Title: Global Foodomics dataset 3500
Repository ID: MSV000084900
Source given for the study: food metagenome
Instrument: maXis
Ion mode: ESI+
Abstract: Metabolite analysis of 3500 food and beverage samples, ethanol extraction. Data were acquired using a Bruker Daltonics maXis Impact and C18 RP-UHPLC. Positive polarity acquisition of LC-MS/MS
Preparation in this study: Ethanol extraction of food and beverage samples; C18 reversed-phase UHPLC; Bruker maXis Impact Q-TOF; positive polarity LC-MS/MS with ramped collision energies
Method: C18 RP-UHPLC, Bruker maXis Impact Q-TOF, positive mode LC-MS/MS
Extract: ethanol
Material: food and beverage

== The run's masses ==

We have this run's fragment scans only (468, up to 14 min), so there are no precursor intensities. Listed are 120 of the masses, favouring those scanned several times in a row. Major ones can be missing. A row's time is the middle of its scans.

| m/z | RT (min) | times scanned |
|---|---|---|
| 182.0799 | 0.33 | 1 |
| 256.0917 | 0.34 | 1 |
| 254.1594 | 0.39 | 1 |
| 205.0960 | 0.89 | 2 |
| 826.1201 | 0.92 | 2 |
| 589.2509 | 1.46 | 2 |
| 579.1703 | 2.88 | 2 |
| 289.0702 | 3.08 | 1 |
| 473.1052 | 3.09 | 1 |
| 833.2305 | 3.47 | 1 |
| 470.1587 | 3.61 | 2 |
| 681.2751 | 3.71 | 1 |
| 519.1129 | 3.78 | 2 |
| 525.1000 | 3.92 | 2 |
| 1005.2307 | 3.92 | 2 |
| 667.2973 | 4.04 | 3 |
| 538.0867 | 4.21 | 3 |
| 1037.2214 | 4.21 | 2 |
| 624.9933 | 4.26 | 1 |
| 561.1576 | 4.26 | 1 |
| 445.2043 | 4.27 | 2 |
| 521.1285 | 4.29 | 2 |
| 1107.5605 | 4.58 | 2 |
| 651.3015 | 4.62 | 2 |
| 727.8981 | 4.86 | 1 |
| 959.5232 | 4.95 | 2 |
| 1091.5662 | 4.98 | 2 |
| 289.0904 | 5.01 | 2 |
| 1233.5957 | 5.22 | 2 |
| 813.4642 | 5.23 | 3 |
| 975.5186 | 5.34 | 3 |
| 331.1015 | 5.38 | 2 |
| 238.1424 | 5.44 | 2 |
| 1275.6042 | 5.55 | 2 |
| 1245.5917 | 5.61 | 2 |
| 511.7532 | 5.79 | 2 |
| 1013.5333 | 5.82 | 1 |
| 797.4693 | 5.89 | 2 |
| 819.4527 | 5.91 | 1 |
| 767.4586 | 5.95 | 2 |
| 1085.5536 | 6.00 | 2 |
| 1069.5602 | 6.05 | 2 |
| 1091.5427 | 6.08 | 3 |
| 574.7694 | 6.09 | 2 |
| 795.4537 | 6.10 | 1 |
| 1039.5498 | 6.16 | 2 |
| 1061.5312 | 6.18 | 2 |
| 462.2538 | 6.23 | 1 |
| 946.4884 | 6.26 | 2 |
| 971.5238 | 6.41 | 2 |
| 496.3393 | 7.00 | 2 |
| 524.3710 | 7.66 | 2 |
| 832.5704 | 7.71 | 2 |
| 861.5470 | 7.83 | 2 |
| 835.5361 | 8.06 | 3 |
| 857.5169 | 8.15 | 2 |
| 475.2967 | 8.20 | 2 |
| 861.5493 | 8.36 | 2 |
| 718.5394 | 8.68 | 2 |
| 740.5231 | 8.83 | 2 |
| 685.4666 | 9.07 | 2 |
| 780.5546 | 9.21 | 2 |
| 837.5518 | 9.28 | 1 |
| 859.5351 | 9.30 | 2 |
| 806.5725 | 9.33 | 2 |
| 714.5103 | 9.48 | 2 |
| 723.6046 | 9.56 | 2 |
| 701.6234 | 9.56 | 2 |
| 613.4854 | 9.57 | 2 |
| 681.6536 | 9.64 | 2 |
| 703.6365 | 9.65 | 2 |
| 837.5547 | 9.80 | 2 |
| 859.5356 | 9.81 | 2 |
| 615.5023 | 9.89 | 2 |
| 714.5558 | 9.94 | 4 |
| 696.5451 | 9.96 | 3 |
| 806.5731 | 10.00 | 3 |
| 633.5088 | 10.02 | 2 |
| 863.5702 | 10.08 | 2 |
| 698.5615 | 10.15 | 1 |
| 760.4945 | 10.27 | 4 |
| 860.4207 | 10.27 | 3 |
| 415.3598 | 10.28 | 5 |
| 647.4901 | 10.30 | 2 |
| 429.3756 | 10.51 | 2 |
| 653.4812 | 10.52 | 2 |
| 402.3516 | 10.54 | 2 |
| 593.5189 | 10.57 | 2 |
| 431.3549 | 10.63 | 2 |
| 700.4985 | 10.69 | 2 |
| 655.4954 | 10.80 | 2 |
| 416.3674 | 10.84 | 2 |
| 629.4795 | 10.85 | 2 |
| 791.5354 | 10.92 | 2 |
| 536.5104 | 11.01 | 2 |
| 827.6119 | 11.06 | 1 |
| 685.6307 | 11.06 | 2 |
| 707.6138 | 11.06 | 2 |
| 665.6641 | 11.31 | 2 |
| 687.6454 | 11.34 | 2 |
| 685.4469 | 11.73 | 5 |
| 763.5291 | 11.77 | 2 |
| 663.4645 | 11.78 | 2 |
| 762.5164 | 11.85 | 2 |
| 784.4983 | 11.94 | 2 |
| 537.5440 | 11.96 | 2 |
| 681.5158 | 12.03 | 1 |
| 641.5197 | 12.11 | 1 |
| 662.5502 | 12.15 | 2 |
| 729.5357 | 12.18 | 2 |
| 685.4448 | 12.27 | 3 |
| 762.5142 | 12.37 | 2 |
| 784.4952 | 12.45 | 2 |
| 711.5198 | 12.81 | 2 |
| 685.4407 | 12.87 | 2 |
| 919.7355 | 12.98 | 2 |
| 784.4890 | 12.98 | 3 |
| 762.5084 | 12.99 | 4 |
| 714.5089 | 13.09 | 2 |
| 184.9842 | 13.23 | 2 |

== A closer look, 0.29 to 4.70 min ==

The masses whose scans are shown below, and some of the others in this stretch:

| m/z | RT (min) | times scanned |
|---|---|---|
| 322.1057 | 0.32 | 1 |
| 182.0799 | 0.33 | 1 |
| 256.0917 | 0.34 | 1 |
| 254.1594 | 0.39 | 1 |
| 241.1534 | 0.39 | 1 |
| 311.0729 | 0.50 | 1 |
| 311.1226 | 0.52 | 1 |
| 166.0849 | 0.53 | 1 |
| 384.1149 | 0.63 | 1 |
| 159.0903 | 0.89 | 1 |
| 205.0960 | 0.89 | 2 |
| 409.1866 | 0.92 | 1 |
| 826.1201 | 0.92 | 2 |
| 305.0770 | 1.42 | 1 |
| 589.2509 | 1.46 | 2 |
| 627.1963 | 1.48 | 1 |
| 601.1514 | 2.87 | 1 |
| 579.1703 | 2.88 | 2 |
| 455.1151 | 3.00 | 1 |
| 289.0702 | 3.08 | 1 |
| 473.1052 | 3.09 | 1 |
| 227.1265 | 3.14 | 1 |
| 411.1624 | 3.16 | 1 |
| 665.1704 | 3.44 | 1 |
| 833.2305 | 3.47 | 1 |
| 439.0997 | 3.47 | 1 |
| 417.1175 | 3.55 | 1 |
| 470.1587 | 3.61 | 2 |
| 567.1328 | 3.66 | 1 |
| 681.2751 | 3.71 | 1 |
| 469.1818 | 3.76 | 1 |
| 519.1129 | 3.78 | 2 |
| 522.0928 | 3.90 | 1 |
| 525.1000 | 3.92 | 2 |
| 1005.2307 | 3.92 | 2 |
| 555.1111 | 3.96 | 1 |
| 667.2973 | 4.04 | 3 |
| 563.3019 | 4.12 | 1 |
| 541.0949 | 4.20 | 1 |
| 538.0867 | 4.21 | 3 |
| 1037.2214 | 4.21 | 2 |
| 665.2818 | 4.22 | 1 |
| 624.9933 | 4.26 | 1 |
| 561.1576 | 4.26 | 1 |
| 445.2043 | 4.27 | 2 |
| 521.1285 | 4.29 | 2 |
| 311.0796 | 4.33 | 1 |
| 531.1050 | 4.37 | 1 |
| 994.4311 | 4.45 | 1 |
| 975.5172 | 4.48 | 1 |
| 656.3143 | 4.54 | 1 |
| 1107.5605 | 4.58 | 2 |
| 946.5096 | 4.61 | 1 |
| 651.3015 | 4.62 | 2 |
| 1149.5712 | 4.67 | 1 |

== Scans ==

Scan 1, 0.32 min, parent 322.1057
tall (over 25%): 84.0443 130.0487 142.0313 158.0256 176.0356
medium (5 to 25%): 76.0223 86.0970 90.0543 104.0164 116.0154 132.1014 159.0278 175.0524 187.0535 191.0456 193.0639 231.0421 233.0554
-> Likely formula C11H19N3O6S ([M+H]+, ion C11H20N3O6S+). Confidence 0.99.
Structure candidates for C11H19N3O6S [M+H]+, most likely first: homoglutathione, NC(CCC(=O)NC(CS)C(=O)NCCC(=O)O)C(=O)O (0.47); none of these (0.53)
Assigned peaks: 76.0223: C2H6NS+; 84.0443: C4H6NO+; 86.0970: C5H12N+; 90.0543: C3H8NO2+; 104.0164: C3H6NOS+; 116.0154: C4H6NOS+; 130.0487: C5H8NO3+ loss of C6H12N2O3S; 132.1014: C6H14NO2+ loss of C5H6N2O4S; 142.0313: C6H8NOS+ loss of C5H12N2O5; 158.0256: C6H8NO2S+ loss of C5H12N2O4; 175.0524: C6H11N2O2S+ loss of C5H9NO4; 176.0356: C6H10NO3S+ loss of C5H10N2O3; 187.0535: C7H11N2O2S+ loss of C4H9NO4; 193.0639: C6H13N2O3S+ loss of C5H7NO3; 231.0421: C8H11N2O4S+ loss of C3H9NO2; 233.0554: C8H13N2O4S+ loss of C3H7NO2

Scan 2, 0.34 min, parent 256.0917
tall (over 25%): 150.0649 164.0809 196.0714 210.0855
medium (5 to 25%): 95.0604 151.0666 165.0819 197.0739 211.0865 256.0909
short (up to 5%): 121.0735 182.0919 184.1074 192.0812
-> Likely formula C10H13N3O5 ([M+H]+, ion C10H14N3O5+). Confidence 0.98. Likely class: Carboxylic acids and derivatives.
Assigned peaks: 95.0604: C5H7N2+ loss of C5H7NO5; 121.0735: C7H9N2+ loss of C3H5NO5; 150.0649: C7H8N3O+ loss of C3H6O4; 164.0809: C8H10N3O+ loss of C2H4O4; 196.0714: C8H10N3O3+ loss of C2H4O2; 210.0855: C9H12N3O3+ loss of CH2O2; 256.0909: C10H14N3O5+ (precursor)

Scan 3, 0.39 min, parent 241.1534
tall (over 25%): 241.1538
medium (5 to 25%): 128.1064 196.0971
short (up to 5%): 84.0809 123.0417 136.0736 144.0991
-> Ion formula C12H21N2O3+; adduct and structure open. Confidence 0.99.
Assigned peaks: 84.0809: C5H10N+ loss of C7H11NO3; 123.0417: C7H7O2+ loss of C5H14N2O; 128.1064: C7H14NO+ loss of C5H7NO2; 136.0736: C8H10NO+ loss of C4H11NO2; 196.0971: C10H14NO3+ loss of C2H7N; 241.1538: C12H21N2O3+ (precursor)

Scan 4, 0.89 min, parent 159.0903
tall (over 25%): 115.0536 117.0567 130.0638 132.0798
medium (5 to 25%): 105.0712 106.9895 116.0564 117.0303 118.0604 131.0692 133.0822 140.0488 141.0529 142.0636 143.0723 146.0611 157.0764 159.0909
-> Likely formula C10H10N2 ([M+H]+, ion C10H11N2+). Confidence 0.94. Likely class: Indoles and derivatives.
Structure candidates for C10H10N2 [M+H]+, most likely first: 1,2,3,4-tetrahydropyrrolo[2,3-b]indole, c1ccc2c3c([nH]c2c1)NCC3 (0.39); 3-(aziridin-2-yl)-1H-indole, c1ccc2c(C3CN3)c[nH]c2c1 (0.10); 2-(1H-indol-3-yl)ethanimine, N=CCc1c[nH]c2ccccc12 (0.06); none of these (0.45)
Assigned peaks: 115.0536: C9H7+ loss of CH4N2; 130.0638: C9H8N+ loss of CH3N; 132.0798: C9H10N+ loss of HCN; 142.0636: C10H8N+ loss of NH3; 159.0909: C10H11N2+ (precursor)

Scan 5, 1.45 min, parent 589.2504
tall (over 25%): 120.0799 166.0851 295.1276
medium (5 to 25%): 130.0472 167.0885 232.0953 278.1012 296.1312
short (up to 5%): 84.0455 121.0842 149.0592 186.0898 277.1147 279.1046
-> Ion formula C28H37N4O10+; adduct and structure open. Confidence 1.00. Likely class: Carboxylic acids and derivatives.
Assigned peaks: 120.0799: C8H10N+; 166.0851: C9H12NO2+; 186.0898: C12H12NO+; 232.0953: C13H14NO3+; 278.1012: C14H16NO5+; 295.1276: C14H19N2O5+

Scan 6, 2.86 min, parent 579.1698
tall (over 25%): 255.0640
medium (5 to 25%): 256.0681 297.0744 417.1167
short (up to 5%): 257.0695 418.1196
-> Likely formula C27H30O14 ([M+H]+, ion C27H31O14+). Confidence 0.95.
Assigned peaks: 255.0640: C15H11O4+; 297.0744: C17H13O5+; 417.1167: C21H21O9+ loss of C6H10O5

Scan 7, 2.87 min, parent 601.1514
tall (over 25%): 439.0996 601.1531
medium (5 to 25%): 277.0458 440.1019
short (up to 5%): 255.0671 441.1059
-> Comes out with scan 6, and together they fit one molecule, C27H30O14, as [M+H]+ there and [M+Na]+ here. The ion is then C27H30NaO14+.
Assigned peaks: 277.0458: C15H10NaO4+; 601.1531: C27H30NaO14+ (precursor)

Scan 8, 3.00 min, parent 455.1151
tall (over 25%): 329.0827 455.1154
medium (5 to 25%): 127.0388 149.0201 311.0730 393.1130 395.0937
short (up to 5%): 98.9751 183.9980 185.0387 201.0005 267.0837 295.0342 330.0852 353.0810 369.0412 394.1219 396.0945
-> [M+Na]+ of Licoagroside B (C18H24O12); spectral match. Cc1occc(=O)c1OC1OC(COC(=O)CC(C)(O)CC(=O)O)C(O)C(O)C1O Isomers are not excluded. Class: Lipids and lipid-like molecules > Saccharolipids.
Assigned peaks: 127.0388: C6H7O3+; 149.0201: C6H6NaO3+; 393.1130: C17H22NaO9+ loss of CH2O3; 455.1154: C18H24NaO12+ (precursor)

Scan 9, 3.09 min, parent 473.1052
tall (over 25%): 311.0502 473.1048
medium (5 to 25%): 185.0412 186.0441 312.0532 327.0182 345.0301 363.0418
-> Likely formula C21H22O11 ([M+Na]+, ion C21H22NaO11+). Confidence 0.98.
Assigned peaks: 185.0412: C6H10NaO5+; 311.0502: C15H12NaO6+ loss of C6H10O5; 473.1048: C21H22NaO11+ (precursor)

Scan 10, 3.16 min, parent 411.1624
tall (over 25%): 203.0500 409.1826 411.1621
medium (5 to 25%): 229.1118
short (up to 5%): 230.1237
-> Best ion formula, uncertain: C18H28NaO9+.

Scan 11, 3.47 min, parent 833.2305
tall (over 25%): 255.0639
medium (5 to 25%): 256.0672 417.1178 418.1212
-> Ion formula C42H41O18+; adduct and structure open. Confidence 0.96.
Assigned peaks: 255.0639: C15H11O4+

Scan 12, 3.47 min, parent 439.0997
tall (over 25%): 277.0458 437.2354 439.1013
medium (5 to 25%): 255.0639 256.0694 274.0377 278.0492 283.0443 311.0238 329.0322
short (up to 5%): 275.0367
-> Likely formula C21H20O9 ([M+Na]+, ion C21H20NaO9+). Confidence 0.99.
Assigned peaks: 277.0458: C15H10NaO4+ loss of C6H10O5; 283.0443: C12H11O8+ loss of C9H9NaO; 439.1013: C21H20NaO9+ (precursor)

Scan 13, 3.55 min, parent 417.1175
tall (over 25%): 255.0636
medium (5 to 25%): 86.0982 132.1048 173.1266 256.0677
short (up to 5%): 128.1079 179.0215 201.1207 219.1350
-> Elutes with scan 12, and the two masses fit one molecule, C21H20O9, as [M+Na]+ there and [M+H]+ here. So this ion is probably C21H21O9+.
Structure candidates, most likely first: Daidzin, O=c1c(-c2ccc(O)cc2)coc2cc(OC3OC(CO)C(O)C(O)C3O)ccc12 as [M+H]+ (0.13); O=c1cc(-c2ccccc2)oc2cc(OC3OC(CO)C(O)C(O)C3O)cc(O)c12 as [M+H]+ (0.05); OCC1OC(Oc2cc3ccccc3[o+]c2-c2ccc(O)c(O)c2)C(O)C(O)C1O as [M]+ (0.03); none of these (0.79)
Assigned peaks: 255.0636: C15H11O4+ loss of C6H10O5

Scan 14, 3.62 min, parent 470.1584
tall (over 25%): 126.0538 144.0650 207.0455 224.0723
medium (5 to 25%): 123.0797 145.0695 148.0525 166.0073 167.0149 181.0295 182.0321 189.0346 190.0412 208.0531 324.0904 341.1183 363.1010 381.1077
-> Likely formula C20H27N3O8S ([M+H]+, ion C20H28N3O8S+). This scan alone may not settle the call. Confidence 0.88.
Structure candidates for C20H27N3O8S [M+H]+, most likely first: COc1cc(C=CCSCC(NC(=O)CCC(N)C(=O)O)C(=O)NCC(=O)O)ccc1O (0.19); COc1cc(C=CCNC(CCC(=O)NC(CS)C(=O)NCC(=O)O)C(=O)O)ccc1O (in silico) (0.04); none of these (0.77)
Assigned peaks: 123.0797: C8H11O+; 126.0538: C6H8NO2+; 144.0650: C6H10NO3+; 148.0525: C4H10N3OS+; 167.0149: C8H7O2S+; 181.0295: C9H9O2S+; 190.0412: C9H8N3S+; 207.0455: C11H11O2S+; 224.0723: C11H14NO2S+; 341.1183: C16H21O8+ loss of C4H7N3S; 363.1010: C17H19N2O5S+ loss of C3H9NO3; 381.1077: C17H21N2O6S+ loss of C3H7NO2

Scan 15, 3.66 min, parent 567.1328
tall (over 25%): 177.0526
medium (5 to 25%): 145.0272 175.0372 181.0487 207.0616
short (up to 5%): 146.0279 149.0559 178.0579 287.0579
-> Best ion formula, uncertain: C25H27O15+. Confidence 0.66.
Structure candidates for C25H26O15 [M+H]+, most likely first: COc1cc(C=CC(=O)OC(C(=O)O)C(O)C(O)C(OC(=O)c2cc(OC)c(O)c(OC)c2)C(=O)O)ccc1O (in silico) (0.13); none of these (0.87)
Assigned peaks: 145.0272: C9H5O2+; 175.0372: C10H7O3+; 177.0526: C10H9O3+; 181.0487: C9H9O4+

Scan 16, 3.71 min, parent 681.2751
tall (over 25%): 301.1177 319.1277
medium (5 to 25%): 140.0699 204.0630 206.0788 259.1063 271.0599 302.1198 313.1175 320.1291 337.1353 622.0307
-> Formula: undetermined. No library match.

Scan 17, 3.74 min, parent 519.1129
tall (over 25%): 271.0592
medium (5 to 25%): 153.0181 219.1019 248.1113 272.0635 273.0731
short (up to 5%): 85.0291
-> [M+H]+ of C24H22O13; probably O=C(O)CC(=O)OCC1OC(Oc2cc(O)c3c(=O)cc(-c4ccc(O)cc4)oc3c2)C(O)C(O)C1O or a near isomer. Confidence 0.79.
Assigned peaks: 153.0181: C7H5O4+; 219.1019: C13H15O3+; 271.0592: C15H11O5+; 273.0731: C15H13O5+

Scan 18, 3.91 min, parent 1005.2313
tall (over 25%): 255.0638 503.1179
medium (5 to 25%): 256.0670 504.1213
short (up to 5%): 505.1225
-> Ion formula C48H45O24+; adduct and structure open. Confidence 0.95.
Assigned peaks: 255.0638: C15H11O4+

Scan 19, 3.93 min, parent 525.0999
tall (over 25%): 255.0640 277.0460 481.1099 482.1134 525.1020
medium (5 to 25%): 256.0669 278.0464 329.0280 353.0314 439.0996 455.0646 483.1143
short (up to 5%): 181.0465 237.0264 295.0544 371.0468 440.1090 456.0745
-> [M+Na]+ of C24H22O12; probably Malonyldaidzin, O=C(O)CC(=O)OCC1OC(Oc2ccc3c(=O)c(-c4ccc(O)cc4)coc3c2)C(O)C(O)C1O or a near isomer. Confidence 0.82.
Structure candidates for C24H22O12 [M+Na]+, most likely first: Malonyldaidzin, O=C(O)CC(=O)OCC1OC(Oc2ccc3c(=O)c(-c4ccc(O)cc4)coc3c2)C(O)C(O)C1O (0.43); O=C(O)CC(=O)OCC1OC(Oc2cc(O)c3c(=O)c(-c4ccccc4)coc3c2)C(O)C(O)C1O (0.07); none of these (0.50)
Assigned peaks: 255.0640: C15H11O4+; 295.0544: C15H12NaO5+; 371.0468: C20H12NaO6+ loss of C4H10O6; 481.1099: C23H22NaO10+ loss of CO2; 525.1020: C24H22NaO12+ (precursor)

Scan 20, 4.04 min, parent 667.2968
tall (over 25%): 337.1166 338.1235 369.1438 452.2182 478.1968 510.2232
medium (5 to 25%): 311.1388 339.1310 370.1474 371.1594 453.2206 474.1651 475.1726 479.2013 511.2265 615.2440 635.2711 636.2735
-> Likely formula C34H42N4O10 ([M+H]+, ion C34H43N4O10+). Confidence 0.95. Likely class: Tetrapyrroles and derivatives.
Structure candidates for C34H42N4O10 [M+H]+, most likely first: COC(=O)C1C(=O)c2c([nH]c(CC3NC(=O)C(C)=C3CCO)c2C)C1c1[nH]c(CC2NC(=O)C(C(O)CO)=C2C)c(C)c1CCC(=O)O (in silico) (0.16); none of these (0.84)
Assigned peaks: 615.2440: C33H35N4O8+; 635.2711: C33H39N4O9+ loss of CH4O

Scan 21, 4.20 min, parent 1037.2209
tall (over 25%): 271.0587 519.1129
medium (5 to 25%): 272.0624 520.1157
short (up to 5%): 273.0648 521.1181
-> Ion formula C48H45O26+; adduct and structure open. Confidence 0.96.
Assigned peaks: 271.0587: C15H11O5+

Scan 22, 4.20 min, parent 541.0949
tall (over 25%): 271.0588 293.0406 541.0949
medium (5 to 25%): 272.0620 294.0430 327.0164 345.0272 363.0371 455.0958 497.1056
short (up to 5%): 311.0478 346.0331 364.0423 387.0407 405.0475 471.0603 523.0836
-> [M+Na]+ of C24H22O13; probably Malonylgenistin, O=C(O)CC(=O)OCC1OC(Oc2cc(O)c3c(=O)c(-c4ccc(O)cc4)coc3c2)C(O)C(O)C1O or a near isomer. Confidence 0.74.
Structure candidates for C24H22O13 [M+Na]+, most likely first: Malonylgenistin, O=C(O)CC(=O)OCC1OC(Oc2cc(O)c3c(=O)c(-c4ccc(O)cc4)coc3c2)C(O)C(O)C1O (0.23); O=C(O)CC(=O)OCC1OC(Oc2cc(O)c3c(=O)cc(-c4ccc(O)cc4)oc3c2)C(O)C(O)C1O (0.16); none of these (0.61)
Assigned peaks: 497.1056: C23H22NaO11+ loss of CO2; 541.0949: C24H22NaO13+ (precursor)

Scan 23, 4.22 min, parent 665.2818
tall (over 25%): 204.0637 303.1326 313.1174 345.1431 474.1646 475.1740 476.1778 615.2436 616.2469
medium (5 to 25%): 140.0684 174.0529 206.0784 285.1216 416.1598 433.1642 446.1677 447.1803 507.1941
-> Likely formula C34H40N4O10 ([M+H]+, ion C34H41N4O10+). Confidence 0.93. Likely class: Tetrapyrroles and derivatives.
Assigned peaks: 174.0529: C10H8NO2+; 204.0637: C11H10NO3+; 285.1216: C16H17N2O3+; 303.1326: C16H19N2O4+; 433.1642: C26H25O6+; 446.1677: C25H24N3O5+; 475.1740: C28H27O7+ loss of C6H14N4O3; 615.2436: C33H35N4O8+

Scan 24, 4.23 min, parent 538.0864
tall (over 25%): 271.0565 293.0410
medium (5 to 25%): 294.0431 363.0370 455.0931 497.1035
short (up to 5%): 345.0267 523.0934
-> Candidate ion formulas, none certain: C28H21KNO8+ 0.10. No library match.

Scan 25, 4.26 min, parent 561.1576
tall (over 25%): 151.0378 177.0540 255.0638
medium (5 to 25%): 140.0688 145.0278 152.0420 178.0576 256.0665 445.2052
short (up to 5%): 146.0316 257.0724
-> Likely formula C27H28O13 ([M+H]+, ion C27H29O13+). Confidence 0.75.
Assigned peaks: 145.0278: C9H5O2+; 151.0378: C8H7O3+; 177.0540: C10H9O3+; 255.0638: C15H11O4+

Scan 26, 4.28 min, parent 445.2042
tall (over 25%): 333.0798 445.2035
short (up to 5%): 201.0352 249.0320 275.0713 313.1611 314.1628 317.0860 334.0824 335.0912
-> Tentatively 1-Octen-3-yl primeveroside, C=CC(CCCCC)OC1OC(COC2OCC(O)C(O)C2O)C(O)C(O)C1O or a related isomer (C19H34O10, [M+Na]+). Confidence 0.63. Likely class: Fatty Acyls.
Structure candidates for C19H34O10 [M+Na]+, most likely first: 1-Octen-3-yl primeveroside, C=CC(CCCCC)OC1OC(COC2OCC(O)C(O)C2O)C(O)C(O)C1O (0.34); none of these (0.66)
Assigned peaks: 275.0713: C9H16NaO8+ loss of C10H18O2; 313.1611: C14H26NaO6+ loss of C5H8O4; 333.0798: C11H18NaO10+ loss of C8H16; 335.0912: C11H20NaO10+ loss of C8H14; 445.2035: C19H34NaO10+ (precursor)

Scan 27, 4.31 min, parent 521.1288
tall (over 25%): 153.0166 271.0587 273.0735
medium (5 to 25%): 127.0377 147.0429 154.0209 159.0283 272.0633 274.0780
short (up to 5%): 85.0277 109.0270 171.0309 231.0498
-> Ion formula C24H25O13+; adduct and structure open. Confidence 0.98.
Assigned peaks: 109.0270: C6H5O2+; 127.0377: C6H7O3+; 147.0429: C9H7O2+; 153.0166: C7H5O4+; 159.0283: C6H7O5+; 231.0498: C9H11O7+; 271.0587: C15H11O5+; 273.0735: C15H13O5+

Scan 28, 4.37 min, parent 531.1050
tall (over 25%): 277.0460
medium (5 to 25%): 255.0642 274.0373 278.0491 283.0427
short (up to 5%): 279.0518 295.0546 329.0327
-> Ion formula C30H20NaO8+; adduct and structure open. Confidence 0.99.
Assigned peaks: 255.0642: C15H11O4+

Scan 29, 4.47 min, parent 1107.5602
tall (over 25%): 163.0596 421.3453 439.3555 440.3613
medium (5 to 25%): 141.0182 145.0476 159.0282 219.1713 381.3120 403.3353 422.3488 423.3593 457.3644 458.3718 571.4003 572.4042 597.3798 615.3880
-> [M+H]+ of C53H86O24; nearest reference CC1(C)CC2C3=CCC4C5(C)CCC(OC6OC(C(=O)O)C(O)C(O)C6OC6OC(CO)C(O)C(O)C6O)C(C)(CO)C5CCC4(C)C3(C)CCC2(C)C(OC2OCC(O)C(OC3OC(CO)C(O)C(O)C3O)C2O)C1O, or a close isomer.
Assigned peaks: 141.0182: C6H5O4+; 145.0476: C6H9O4+; 159.0282: C6H7O5+; 163.0596: C6H11O5+; 219.1713: C15H23O+; 381.3120: C27H41O+; 423.3593: C30H47O+; 439.3555: C30H47O2+; 457.3644: C30H49O3+

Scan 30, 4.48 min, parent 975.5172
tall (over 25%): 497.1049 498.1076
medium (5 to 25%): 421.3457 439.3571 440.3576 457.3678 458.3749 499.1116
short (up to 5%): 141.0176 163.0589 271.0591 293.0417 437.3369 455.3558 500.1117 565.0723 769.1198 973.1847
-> Likely formula C48H78O20 ([M+H]+, ion C48H79O20+). Confidence 0.84.
Assigned peaks: 141.0176: C6H5O4+; 293.0417: C17H9O5+; 439.3571: C30H47O2+; 457.3678: C30H49O3+; 497.1049: C25H21O11+

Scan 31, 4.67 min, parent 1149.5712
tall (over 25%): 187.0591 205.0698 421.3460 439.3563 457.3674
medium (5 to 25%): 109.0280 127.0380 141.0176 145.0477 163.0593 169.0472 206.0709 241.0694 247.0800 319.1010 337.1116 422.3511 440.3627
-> Tentatively CC(=O)OC1C(OC2OC(C)C(O)C(O)C2O)C(C)(C)CC2C3=CCC4C5(C)CCC(OC6OC(C(=O)O)C(O)C(OC7OC(CO)C(O)C7O)C6OC6OC(CO)C(O)C(O)C6O)C(C)(C)C5CCC4(C)C3(C)CC(O)C21CO or a related isomer (C55H88O25, [M+H]+). Confidence 0.51.
Assigned peaks: 109.0280: C6H5O2+; 127.0380: C6H7O3+; 141.0176: C6H5O4+; 145.0477: C6H9O4+; 163.0593: C6H11O5+; 169.0472: C8H9O4+; 187.0591: C8H11O5+; 205.0698: C8H13O6+; 241.0694: C11H13O6+; 247.0800: C10H15O7+; 319.1010: C13H19O9+; 337.1116: C13H21O10+; 439.3563: C30H47O2+; 457.3674: C30H49O3+

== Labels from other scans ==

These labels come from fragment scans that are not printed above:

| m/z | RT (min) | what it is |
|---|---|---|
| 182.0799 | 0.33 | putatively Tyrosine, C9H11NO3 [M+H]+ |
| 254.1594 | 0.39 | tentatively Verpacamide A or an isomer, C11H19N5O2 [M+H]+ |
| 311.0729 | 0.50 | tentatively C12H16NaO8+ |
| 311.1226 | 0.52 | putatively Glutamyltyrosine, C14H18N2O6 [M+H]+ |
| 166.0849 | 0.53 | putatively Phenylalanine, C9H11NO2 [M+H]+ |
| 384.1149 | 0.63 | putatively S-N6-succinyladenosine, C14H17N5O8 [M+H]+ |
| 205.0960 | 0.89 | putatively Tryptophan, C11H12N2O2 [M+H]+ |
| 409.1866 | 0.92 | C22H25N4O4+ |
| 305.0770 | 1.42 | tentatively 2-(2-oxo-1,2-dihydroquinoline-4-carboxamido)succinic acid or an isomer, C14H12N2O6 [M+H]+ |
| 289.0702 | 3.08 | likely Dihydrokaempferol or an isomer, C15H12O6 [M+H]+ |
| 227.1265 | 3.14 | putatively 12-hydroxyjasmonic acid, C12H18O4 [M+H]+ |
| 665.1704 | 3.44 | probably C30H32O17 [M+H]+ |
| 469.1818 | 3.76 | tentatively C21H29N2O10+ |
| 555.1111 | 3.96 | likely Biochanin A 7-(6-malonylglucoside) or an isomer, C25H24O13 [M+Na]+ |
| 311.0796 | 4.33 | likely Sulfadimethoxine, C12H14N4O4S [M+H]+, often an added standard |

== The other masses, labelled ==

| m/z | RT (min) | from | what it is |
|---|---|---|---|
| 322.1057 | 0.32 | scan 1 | probably C11H19N3O6S [M+H]+ |
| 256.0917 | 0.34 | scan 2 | probably C10H13N3O5 [M+H]+ |
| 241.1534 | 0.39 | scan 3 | C12H21N2O3+ |
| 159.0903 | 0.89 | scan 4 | probably C10H10N2 [M+H]+ |
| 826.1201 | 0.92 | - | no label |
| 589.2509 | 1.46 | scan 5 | C28H37N4O10+ |
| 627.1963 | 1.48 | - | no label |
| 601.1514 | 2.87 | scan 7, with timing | probably [M+Na]+ of the molecule that gives 579.1703 (C27H30O14) |
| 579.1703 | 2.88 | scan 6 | probably C27H30O14 [M+H]+ |
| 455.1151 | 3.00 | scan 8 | putatively Licoagroside B or an isomer, C18H24O12 [M+Na]+ |
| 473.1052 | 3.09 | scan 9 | probably C21H22O11 [M+Na]+ |
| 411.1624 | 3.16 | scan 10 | tentatively C18H28NaO9+ |
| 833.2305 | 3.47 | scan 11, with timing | probably [2M+H]+ of the molecule that gives 439.0997 (C21H20O9) |
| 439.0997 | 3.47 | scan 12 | probably C21H20O9 [M+Na]+ |
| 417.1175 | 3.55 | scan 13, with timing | probably [M+H]+ of the molecule that gives 439.0997 (C21H20O9) |
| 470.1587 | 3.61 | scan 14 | probably C20H27N3O8S [M+H]+ |
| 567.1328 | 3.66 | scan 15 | tentatively C25H27O15+ |
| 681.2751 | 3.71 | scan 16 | no label |
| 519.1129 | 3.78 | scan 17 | likely O=C(O)CC(=O)OCC1OC(Oc2cc(O)c3c(=O)cc(-c4ccc(O)cc4)oc3c2)C(O)C(O)C1O or an isomer, C24H22O13 [M+H]+ |
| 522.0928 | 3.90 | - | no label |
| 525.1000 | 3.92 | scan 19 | likely Malonyldaidzin or an isomer, C24H22O12 [M+Na]+ |
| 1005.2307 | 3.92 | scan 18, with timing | probably [2M+H]+ of the molecule that gives 525.1000 (likely Malonyldaidzin or an isomer) |
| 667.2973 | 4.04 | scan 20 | probably C34H42N4O10 [M+H]+ |
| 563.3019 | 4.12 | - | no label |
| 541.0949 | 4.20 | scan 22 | likely Malonylgenistin or an isomer, C24H22O13 [M+Na]+ |
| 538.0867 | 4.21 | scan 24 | no label |
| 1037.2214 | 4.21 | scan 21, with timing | probably [2M+H]+ of the molecule that gives 541.0949 (likely Malonylgenistin or an isomer) |
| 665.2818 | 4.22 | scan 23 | probably C34H40N4O10 [M+H]+ |
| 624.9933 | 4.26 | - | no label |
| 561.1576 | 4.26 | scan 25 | probably C27H28O13 [M+H]+ |
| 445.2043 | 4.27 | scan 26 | tentatively 1-Octen-3-yl primeveroside or an isomer, C19H34O10 [M+Na]+ |
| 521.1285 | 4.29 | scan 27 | C24H25O13+ |
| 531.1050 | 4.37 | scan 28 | C30H20NaO8+ |
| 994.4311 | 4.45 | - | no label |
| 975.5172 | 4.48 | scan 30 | probably C48H78O20 [M+H]+ |
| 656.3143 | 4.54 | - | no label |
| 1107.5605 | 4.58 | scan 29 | tentatively CC1(C)CC2C3=CCC4C5(C)CCC(OC6OC(C(=O)O)C(O)C(O)C6OC6OC(CO)C(O)C(O)C6O)C(C)(CO)C5CCC4(C)C3(C)CCC2(C)C(OC2OCC(O)C(OC3OC(CO)C(O)C(O)C3O)C2O)C1O or an isomer, C53H86O24 [M+H]+ |
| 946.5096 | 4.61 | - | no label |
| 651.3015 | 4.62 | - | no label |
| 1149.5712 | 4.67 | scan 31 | tentatively CC(=O)OC1C(OC2OC(C)C(O)C(O)C2O)C(C)(C)CC2C3=CCC4C5(C)CCC(OC6OC(C(=O)O)C(O)C(OC7OC(CO)C(O)C7O)C6OC6OC(CO)C(O)C(O)C6O)C(C)(C)C5CCC4(C)C3(C)CC(O)C21CO or an isomer, C55H88O25 [M+H]+ |

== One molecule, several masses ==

- At 2.88 min, 2 masses probably come from one molecule, C27H30O14: 579.1703 [M+H]+ and 601.1514 [M+Na]+.
- At 3.47 min, 3 masses probably come from one molecule, C21H20O9: 439.0997 [M+Na]+, 417.1175 [M+H]+ and 833.2305 [2M+H]+.
- At 3.92 min, 2 masses probably come from one molecule, likely Malonyldaidzin or an isomer (C24H22O12): 525.1000 [M+Na]+ and 1005.2307 [2M+H]+.
- At 4.20 min, 2 masses probably come from one molecule, likely Malonylgenistin or an isomer (C24H22O13): 541.0949 [M+Na]+ and 1037.2214 [2M+H]+.